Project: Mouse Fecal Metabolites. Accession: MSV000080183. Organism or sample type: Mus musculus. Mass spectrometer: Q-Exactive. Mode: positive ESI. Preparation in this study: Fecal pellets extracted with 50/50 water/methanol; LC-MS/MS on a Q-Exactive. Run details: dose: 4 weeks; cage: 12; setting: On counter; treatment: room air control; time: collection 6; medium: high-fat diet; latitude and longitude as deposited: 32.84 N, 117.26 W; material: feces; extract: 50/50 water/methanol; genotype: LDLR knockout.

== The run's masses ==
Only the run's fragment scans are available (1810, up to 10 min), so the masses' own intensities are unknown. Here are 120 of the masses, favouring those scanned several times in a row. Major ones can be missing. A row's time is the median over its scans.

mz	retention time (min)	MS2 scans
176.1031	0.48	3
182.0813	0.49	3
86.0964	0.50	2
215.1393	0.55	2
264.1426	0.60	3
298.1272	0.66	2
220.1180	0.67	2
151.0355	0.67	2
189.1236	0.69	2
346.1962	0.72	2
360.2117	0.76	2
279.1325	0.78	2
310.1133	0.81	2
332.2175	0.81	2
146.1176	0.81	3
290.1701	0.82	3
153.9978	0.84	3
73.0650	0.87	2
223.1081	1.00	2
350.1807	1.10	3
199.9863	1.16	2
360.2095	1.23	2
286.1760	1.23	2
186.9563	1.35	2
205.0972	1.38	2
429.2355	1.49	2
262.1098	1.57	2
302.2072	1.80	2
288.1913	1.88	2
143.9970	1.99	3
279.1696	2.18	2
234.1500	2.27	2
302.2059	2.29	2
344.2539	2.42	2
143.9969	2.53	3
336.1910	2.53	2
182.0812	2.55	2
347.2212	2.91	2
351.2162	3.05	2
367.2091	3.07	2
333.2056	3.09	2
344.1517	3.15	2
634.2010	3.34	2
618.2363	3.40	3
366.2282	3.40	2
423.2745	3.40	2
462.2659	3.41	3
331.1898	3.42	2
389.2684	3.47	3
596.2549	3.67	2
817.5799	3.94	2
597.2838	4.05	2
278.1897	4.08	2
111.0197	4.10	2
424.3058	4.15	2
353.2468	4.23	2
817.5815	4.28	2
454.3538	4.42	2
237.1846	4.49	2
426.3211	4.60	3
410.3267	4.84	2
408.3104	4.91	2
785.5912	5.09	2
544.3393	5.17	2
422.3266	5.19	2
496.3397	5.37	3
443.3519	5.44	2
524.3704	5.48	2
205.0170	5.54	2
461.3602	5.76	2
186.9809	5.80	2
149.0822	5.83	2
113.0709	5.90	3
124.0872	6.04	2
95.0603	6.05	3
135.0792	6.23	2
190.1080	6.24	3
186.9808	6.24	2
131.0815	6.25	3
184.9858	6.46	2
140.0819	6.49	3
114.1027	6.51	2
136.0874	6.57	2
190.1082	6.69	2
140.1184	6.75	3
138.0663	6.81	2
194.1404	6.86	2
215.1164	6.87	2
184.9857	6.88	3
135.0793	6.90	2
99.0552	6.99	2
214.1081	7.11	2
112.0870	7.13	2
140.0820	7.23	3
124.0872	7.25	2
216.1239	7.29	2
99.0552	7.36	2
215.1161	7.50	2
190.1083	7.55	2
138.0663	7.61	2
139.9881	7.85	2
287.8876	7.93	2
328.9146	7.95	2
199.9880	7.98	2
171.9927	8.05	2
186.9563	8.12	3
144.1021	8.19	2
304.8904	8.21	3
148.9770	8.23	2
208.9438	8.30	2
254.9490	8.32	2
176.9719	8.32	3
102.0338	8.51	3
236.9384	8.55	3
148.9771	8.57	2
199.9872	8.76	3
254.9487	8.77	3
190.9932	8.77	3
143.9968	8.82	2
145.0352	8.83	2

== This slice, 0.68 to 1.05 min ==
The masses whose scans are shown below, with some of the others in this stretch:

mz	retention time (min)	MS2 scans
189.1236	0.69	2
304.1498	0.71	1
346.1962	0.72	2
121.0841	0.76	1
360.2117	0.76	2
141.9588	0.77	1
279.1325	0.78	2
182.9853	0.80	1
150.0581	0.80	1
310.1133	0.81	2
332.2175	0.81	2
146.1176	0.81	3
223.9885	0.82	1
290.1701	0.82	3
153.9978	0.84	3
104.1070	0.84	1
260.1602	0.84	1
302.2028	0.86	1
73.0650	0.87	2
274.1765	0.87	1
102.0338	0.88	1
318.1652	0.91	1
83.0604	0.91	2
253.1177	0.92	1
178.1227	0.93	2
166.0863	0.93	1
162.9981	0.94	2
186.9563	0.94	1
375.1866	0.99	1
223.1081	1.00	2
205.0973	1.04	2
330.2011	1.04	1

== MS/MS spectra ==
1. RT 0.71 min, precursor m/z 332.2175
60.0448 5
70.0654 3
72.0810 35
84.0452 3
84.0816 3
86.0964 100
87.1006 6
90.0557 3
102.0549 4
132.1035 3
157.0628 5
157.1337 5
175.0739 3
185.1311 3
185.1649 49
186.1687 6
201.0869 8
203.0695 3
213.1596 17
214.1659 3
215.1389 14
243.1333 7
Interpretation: Likely formula C15H29N3O5 ([M+H]+, ion C15H30N3O5+). Estimated probability 0.98.
Structure candidates for C15H29N3O5 [M+H]+, most likely first:
- Leu-Val-Thr, CC(C)CC(N)C(=O)NC(C(=O)NC(C(=O)O)C(C)O)C(C)C, p=0.09
- Ile-Val-Thr, CCC(C)C(N)C(=O)NC(C(=O)NC(C(=O)O)C(C)O)C(C)C, p=0.03
- other, p=0.88
Fragment ions:
- 60.0448 C2H6NO+
- 72.0810 C4H10N+
- 86.0964 C5H12N+
- 157.1337 C8H17N2O+
- 185.1649 C10H21N2O+
- 201.0869 C8H13N2O4+
- 213.1596 C11H21N2O2+
- 215.1389 C10H19N2O3+
- 243.1333 C11H19N2O4+ (C4H11NO lost)

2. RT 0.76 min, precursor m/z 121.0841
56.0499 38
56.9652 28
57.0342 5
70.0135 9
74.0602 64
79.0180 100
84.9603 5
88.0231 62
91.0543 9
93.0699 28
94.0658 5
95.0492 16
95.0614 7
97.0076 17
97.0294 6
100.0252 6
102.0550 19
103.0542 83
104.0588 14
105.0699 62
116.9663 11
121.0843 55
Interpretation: Composition C8H10N+; not identified further. The selected precursor is its M+1 isotope peak.

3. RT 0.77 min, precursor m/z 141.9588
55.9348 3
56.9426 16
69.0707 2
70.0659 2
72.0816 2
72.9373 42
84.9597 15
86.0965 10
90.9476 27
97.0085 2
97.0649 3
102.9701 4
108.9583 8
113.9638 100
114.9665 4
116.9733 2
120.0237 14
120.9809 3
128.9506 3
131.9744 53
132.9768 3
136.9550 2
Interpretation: Likely inorganic or metal-containing ion. Estimated probability 0.80.

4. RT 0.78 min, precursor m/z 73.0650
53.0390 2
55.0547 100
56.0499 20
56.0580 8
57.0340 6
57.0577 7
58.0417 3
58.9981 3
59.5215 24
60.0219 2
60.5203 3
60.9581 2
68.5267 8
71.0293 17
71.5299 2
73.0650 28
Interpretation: Likely formula C4H8O ([M+H]+, ion C4H9O+). Estimated probability 0.99. Likely class: Organooxygen compounds.
Structure candidates for C4H8O [M+H]+, most likely first:
- 2-methylpropanal, CC(C)C=O, p=0.39
- Butanone, CCC(C)=O, p=0.11
- other, p=0.50
Fragment ions:
- 55.0547 C4H7+ (H2O lost)
- 57.0340 C3H5O+ (CH4 lost)
- 73.0650 C4H9O+ precursor

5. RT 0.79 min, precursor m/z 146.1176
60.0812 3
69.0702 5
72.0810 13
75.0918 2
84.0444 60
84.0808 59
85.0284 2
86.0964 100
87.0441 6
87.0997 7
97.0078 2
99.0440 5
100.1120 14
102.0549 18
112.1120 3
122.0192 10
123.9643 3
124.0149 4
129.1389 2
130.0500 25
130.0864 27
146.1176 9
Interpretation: Composition C7H16NO2+; not identified further. Estimated probability 1.00. Likely class: Carboxylic acids and derivatives.
Fragment ions:
- 69.0702 C5H9+ (C2H7NO2 lost)
- 72.0810 C4H10N+ (C3H6O2 lost)
- 84.0444 C4H6NO+
- 84.0808 C5H10N+ (C2H6O2 lost)
- 86.0964 C5H12N+ (C2H4O2 lost)
- 87.0441 C4H7O2+ (C3H9N lost)
- 100.1120 C6H14N+ (CH2O2 lost)
- 102.0549 C4H8NO2+ (C3H8 lost)
- 130.0864 C6H12NO2+ (CH4 lost)
- 146.1176 C7H16NO2+ precursor

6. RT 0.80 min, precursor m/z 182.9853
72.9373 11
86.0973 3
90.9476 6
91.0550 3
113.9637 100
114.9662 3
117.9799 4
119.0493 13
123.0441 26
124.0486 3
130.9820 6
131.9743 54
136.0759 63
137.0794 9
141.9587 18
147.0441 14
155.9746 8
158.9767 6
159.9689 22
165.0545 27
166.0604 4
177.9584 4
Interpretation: Likely iron adduct ion: FeC5H7N2O2+. Estimated probability 0.77.

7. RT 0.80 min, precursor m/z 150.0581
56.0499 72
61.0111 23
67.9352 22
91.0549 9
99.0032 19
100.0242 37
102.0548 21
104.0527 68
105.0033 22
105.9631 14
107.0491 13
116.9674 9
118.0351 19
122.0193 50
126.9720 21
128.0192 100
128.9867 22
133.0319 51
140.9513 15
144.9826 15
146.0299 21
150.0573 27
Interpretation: Composition C5H12NO2S+; not identified further. This scan alone may not settle the call. Some main peaks are unassigned, so the spectrum may be mixed.

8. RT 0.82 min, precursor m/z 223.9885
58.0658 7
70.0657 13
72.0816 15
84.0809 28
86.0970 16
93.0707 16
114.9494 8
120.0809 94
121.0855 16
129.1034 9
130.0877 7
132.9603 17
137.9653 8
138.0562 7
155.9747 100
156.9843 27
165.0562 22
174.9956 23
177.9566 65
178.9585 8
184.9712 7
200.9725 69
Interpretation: Likely inorganic or metal-containing ion. Estimated probability 0.80.

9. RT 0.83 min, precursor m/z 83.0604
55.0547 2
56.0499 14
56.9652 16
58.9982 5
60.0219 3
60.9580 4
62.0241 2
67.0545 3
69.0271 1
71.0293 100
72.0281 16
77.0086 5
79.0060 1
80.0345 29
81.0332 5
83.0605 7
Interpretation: Composition C4H7N2+; not identified further. Possibly formed in the source. Some main peaks are unassigned, so the spectrum may be mixed.

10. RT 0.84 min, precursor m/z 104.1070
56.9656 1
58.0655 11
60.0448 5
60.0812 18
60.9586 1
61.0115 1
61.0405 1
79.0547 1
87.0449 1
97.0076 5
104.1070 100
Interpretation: C5H14NO, seen as [M]+; assigned to Choline, C[N+](C)(C)CCO. Estimated probability 0.95.
Structure candidates for C5H14NO [M]+, most likely first:
- Choline, C[N+](C)(C)CCO, p=0.95
- other, p=0.05
Fragment ions:
- 58.0655 C3H8N+ dimethyliminium
- 60.0448 C2H6NO+ (C3H8 lost)
- 60.0812 C3H10N+ protonated trimethylamine
- 104.1070 C5H14NO+ precursor

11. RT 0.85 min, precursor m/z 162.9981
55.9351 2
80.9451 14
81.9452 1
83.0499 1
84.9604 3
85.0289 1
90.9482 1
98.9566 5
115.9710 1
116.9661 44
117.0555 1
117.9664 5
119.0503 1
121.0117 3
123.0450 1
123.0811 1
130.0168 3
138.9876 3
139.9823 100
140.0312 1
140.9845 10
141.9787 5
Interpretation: Likely inorganic or metal-containing ion. Estimated probability 0.80.

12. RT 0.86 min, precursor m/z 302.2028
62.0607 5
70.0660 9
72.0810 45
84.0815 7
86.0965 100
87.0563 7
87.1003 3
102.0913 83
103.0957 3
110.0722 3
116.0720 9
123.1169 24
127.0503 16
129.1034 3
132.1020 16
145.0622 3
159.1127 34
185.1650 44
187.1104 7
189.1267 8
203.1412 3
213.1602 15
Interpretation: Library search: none. Formula: undetermined. Fragments with one fitting formula: 87.0563 C3H7N2O+, 86.0965 C5H12N+, 84.0815 C5H10N+, 72.0810 C4H10N+, 70.0660 C4H8N+, 62.0607 C2H8NO+. Commonly read as 86.0965 (leucine or isoleucine immonium), though other structures fit.

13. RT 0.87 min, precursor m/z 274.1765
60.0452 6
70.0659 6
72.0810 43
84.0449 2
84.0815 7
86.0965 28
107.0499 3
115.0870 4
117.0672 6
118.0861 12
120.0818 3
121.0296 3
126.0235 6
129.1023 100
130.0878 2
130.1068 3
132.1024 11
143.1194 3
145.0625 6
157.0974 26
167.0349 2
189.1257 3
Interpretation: Likely formula C12H23N3O4 ([M+H]+, ion C12H24N3O4+). Estimated probability 1.00. Likely class: Carboxylic acids and derivatives.
Fragment ions:
- 60.0452 C2H6NO+
- 70.0659 C4H8N+
- 72.0810 C4H10N+
- 84.0815 C5H10N+
- 86.0965 C5H12N+
- 118.0861 C5H12NO2+
- 129.1023 C6H13N2O+
- 132.1024 C6H14NO2+
- 157.0974 C7H13N2O2+

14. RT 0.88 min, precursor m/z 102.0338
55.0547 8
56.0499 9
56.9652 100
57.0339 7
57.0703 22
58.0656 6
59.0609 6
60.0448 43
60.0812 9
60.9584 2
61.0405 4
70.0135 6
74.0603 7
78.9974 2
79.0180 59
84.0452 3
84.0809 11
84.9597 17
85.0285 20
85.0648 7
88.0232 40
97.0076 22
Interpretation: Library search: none. Formula: undetermined.

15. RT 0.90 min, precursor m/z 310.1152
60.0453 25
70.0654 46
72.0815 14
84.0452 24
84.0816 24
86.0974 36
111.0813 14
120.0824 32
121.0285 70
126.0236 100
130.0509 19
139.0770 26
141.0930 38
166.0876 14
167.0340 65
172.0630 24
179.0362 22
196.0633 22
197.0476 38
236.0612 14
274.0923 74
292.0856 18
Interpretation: Likely formula C11H19NO9 ([M+H]+, ion C11H20NO9+). This scan alone may not settle the call. Estimated probability 0.78.
Structure candidates for C11H19NO9 [M+H]+, most likely first:
- N-acetylneuraminate, CC(=O)NC1C(O)CC(O)(C(=O)O)OC1C(O)C(O)CO, p=0.25
- Aceneuramic acid, CC(=O)NC(C(O)CC(=O)C(=O)O)C(O)C(O)C(O)CO, p=0.17
- CC(=O)NC(C(O)C(O)CO)C1OC(O)(C(=O)O)CC1O, p=0.12
- CC(=O)NC1C(O)CC2(OC1C(O)C(O)CO)OC2(O)O, p=0.04
- CC(=O)NC1C(O)CC(O)(C(=O)O)OC(C(O)CO)C1O, p=0.03
- other, p=0.39
Fragment ions:
- 60.0453 C2H6NO+
- 70.0654 C4H8N+
- 72.0815 C4H10N+
- 84.0452 C4H6NO+
- 84.0816 C5H10N+
- 86.0974 C5H12N+
- 111.0813 C7H11O+
- 121.0285 C7H5O2+
- 130.0509 C5H8NO3+
- 167.0340 C8H7O4+
- 274.0923 C11H16NO7+ (2 H2O lost)

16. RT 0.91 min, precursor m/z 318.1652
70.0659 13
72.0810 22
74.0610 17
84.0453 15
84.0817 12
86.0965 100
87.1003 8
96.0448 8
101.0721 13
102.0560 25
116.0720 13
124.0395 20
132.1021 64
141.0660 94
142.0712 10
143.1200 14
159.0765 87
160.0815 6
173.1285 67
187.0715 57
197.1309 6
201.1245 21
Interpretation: Likely formula C13H23N3O6 ([M+H]+, ion C13H24N3O6+). Estimated probability 1.00.
Fragment ions:
- 70.0659 C4H8N+
- 72.0810 C4H10N+
- 74.0610 C3H8NO+
- 84.0453 C4H6NO+
- 84.0817 C5H10N+
- 86.0965 C5H12N+
- 96.0448 C5H6NO+
- 102.0560 C4H8NO2+
- 124.0395 C6H6NO2+
- 132.1021 C6H14NO2+
- 141.0660 C6H9N2O2+
- 159.0765 C6H11N2O3+
- 173.1285 C8H17N2O2+
- 187.0715 C7H11N2O4+
- 201.1245 C9H17N2O3+

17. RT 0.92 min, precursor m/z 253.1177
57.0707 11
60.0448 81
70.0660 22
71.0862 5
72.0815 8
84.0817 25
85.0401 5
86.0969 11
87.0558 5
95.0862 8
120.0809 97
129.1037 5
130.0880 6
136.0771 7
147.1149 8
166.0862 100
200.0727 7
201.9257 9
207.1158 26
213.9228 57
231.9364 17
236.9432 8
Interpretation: C12H16N2O4, [M+H]+: Ser-phe or an isomer (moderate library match). c1ccccc1CC(NC(=O)C(N)CO)C(=O)O.
Fragment ions:
- 57.0707 C4H9+
- 60.0448 C2H6NO+
- 70.0660 C4H8N+
- 71.0862 C5H11+
- 72.0815 C4H10N+
- 84.0817 C5H10N+
- 86.0969 C5H12N+
- 87.0558 C3H7N2O+
- 95.0862 C7H11+
- 120.0809 C8H10N+
- 166.0862 C9H12NO2+ (C3H5NO2 lost)

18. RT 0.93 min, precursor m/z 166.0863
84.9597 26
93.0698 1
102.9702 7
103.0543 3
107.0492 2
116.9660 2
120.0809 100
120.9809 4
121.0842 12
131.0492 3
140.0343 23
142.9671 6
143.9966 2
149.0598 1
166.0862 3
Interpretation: Composition C9H12NO2+; not identified further. Possibly formed in the source. Estimated probability 1.00.
Fragment ions:
- 120.0809 C8H10N+ (CH2O2 lost)
- 166.0862 C9H12NO2+ precursor

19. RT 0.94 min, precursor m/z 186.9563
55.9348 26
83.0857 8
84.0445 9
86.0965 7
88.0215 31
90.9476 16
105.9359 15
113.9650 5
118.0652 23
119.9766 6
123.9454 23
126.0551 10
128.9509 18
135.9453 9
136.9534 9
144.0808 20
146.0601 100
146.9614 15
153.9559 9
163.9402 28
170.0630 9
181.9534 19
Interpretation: Likely iron adduct ion: FeC4H5NO4+. Estimated probability 0.97.

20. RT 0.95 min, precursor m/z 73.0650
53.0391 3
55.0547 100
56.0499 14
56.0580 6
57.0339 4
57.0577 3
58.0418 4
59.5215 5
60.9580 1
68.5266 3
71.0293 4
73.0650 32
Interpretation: Likely formula C4H8O ([M+H]+, ion C4H9O+). Estimated probability 0.99. Likely class: Organooxygen compounds.
Structure candidates for C4H8O [M+H]+, most likely first:
- 2-methylpropanal, CC(C)C=O, p=0.39
- Butanone, CCC(C)=O, p=0.11
- other, p=0.50
Fragment ions:
- 55.0547 C4H7+ (H2O lost)
- 57.0339 C3H5O+ (CH4 lost)
- 73.0650 C4H9O+ precursor

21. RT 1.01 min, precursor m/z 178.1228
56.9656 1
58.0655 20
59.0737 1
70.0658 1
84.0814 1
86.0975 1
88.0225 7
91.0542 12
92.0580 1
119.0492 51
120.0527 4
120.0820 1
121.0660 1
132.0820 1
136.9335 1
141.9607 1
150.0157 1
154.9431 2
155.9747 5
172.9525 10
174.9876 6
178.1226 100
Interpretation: Composition C11H16NO+; not identified further. Estimated probability 0.99. Likely class: Benzene and substituted derivatives.
Structure candidates for C11H16NO [M]+, most likely first:
- (2-formylphenyl)methyl-trimethylazanium, C[N+](C)(C)Cc1ccccc1C=O, p=0.28
- (3-formylphenyl)methyl-trimethylazanium, C[N+](C)(C)Cc1cccc(C=O)c1, p=0.22
- trimethyl(phenacyl)azanium, C[N+](C)(C)CC(=O)c1ccccc1, p=0.10
- other, p=0.40
Fragment ions:
- 58.0655 C3H8N+
- 91.0542 C7H7+ (C4H9NO lost)
- 119.0492 C8H7O+ (C3H9N lost)
- 178.1226 C11H16NO+ precursor

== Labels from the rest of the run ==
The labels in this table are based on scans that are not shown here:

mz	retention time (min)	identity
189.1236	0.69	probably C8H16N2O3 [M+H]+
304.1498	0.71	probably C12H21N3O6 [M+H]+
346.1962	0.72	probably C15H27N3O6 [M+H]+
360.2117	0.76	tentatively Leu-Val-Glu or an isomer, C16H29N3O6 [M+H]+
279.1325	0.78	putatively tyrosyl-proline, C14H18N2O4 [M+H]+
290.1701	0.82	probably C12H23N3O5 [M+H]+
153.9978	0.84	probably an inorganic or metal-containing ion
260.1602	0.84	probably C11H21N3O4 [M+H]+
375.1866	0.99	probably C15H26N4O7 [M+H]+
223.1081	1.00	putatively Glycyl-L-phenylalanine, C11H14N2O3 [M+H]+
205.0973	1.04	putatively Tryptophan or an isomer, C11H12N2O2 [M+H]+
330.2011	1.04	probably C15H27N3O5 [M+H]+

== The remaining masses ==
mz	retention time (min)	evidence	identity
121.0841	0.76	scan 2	perhaps an isotope peak of C8H10N+
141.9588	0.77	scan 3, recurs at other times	probably an inorganic or metal-containing ion (perhaps background, or a peak's tail)
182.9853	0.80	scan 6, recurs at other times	probably an iron adduct ion (perhaps background, or a peak's tail)
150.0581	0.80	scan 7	probably C5H12NO2S+ (the spectrum may be mixed)
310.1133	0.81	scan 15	probably C11H19NO9 [M+H]+
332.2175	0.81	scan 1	probably C15H29N3O5 [M+H]+
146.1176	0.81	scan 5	C7H16NO2+
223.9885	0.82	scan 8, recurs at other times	probably an inorganic or metal-containing ion (perhaps background, or a peak's tail)
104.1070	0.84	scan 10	Choline, C5H14NO [M]+
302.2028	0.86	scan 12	unlabelled
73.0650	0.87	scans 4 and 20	probably C4H8O [M+H]+
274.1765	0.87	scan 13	probably C12H23N3O4 [M+H]+
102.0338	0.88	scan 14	unlabelled
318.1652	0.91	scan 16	probably C13H23N3O6 [M+H]+
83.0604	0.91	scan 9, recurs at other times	probably C4H7N2+ (the spectrum may be mixed) (perhaps background, or a peak's tail)
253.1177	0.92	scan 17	tentatively Ser-phe or an isomer, C12H16N2O4 [M+H]+
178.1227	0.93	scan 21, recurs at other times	C11H16NO+ (perhaps background, or a peak's tail)
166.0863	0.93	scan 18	C9H12NO2+
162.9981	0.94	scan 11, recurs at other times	probably an inorganic or metal-containing ion (perhaps background, or a peak's tail)
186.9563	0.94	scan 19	probably an iron adduct ion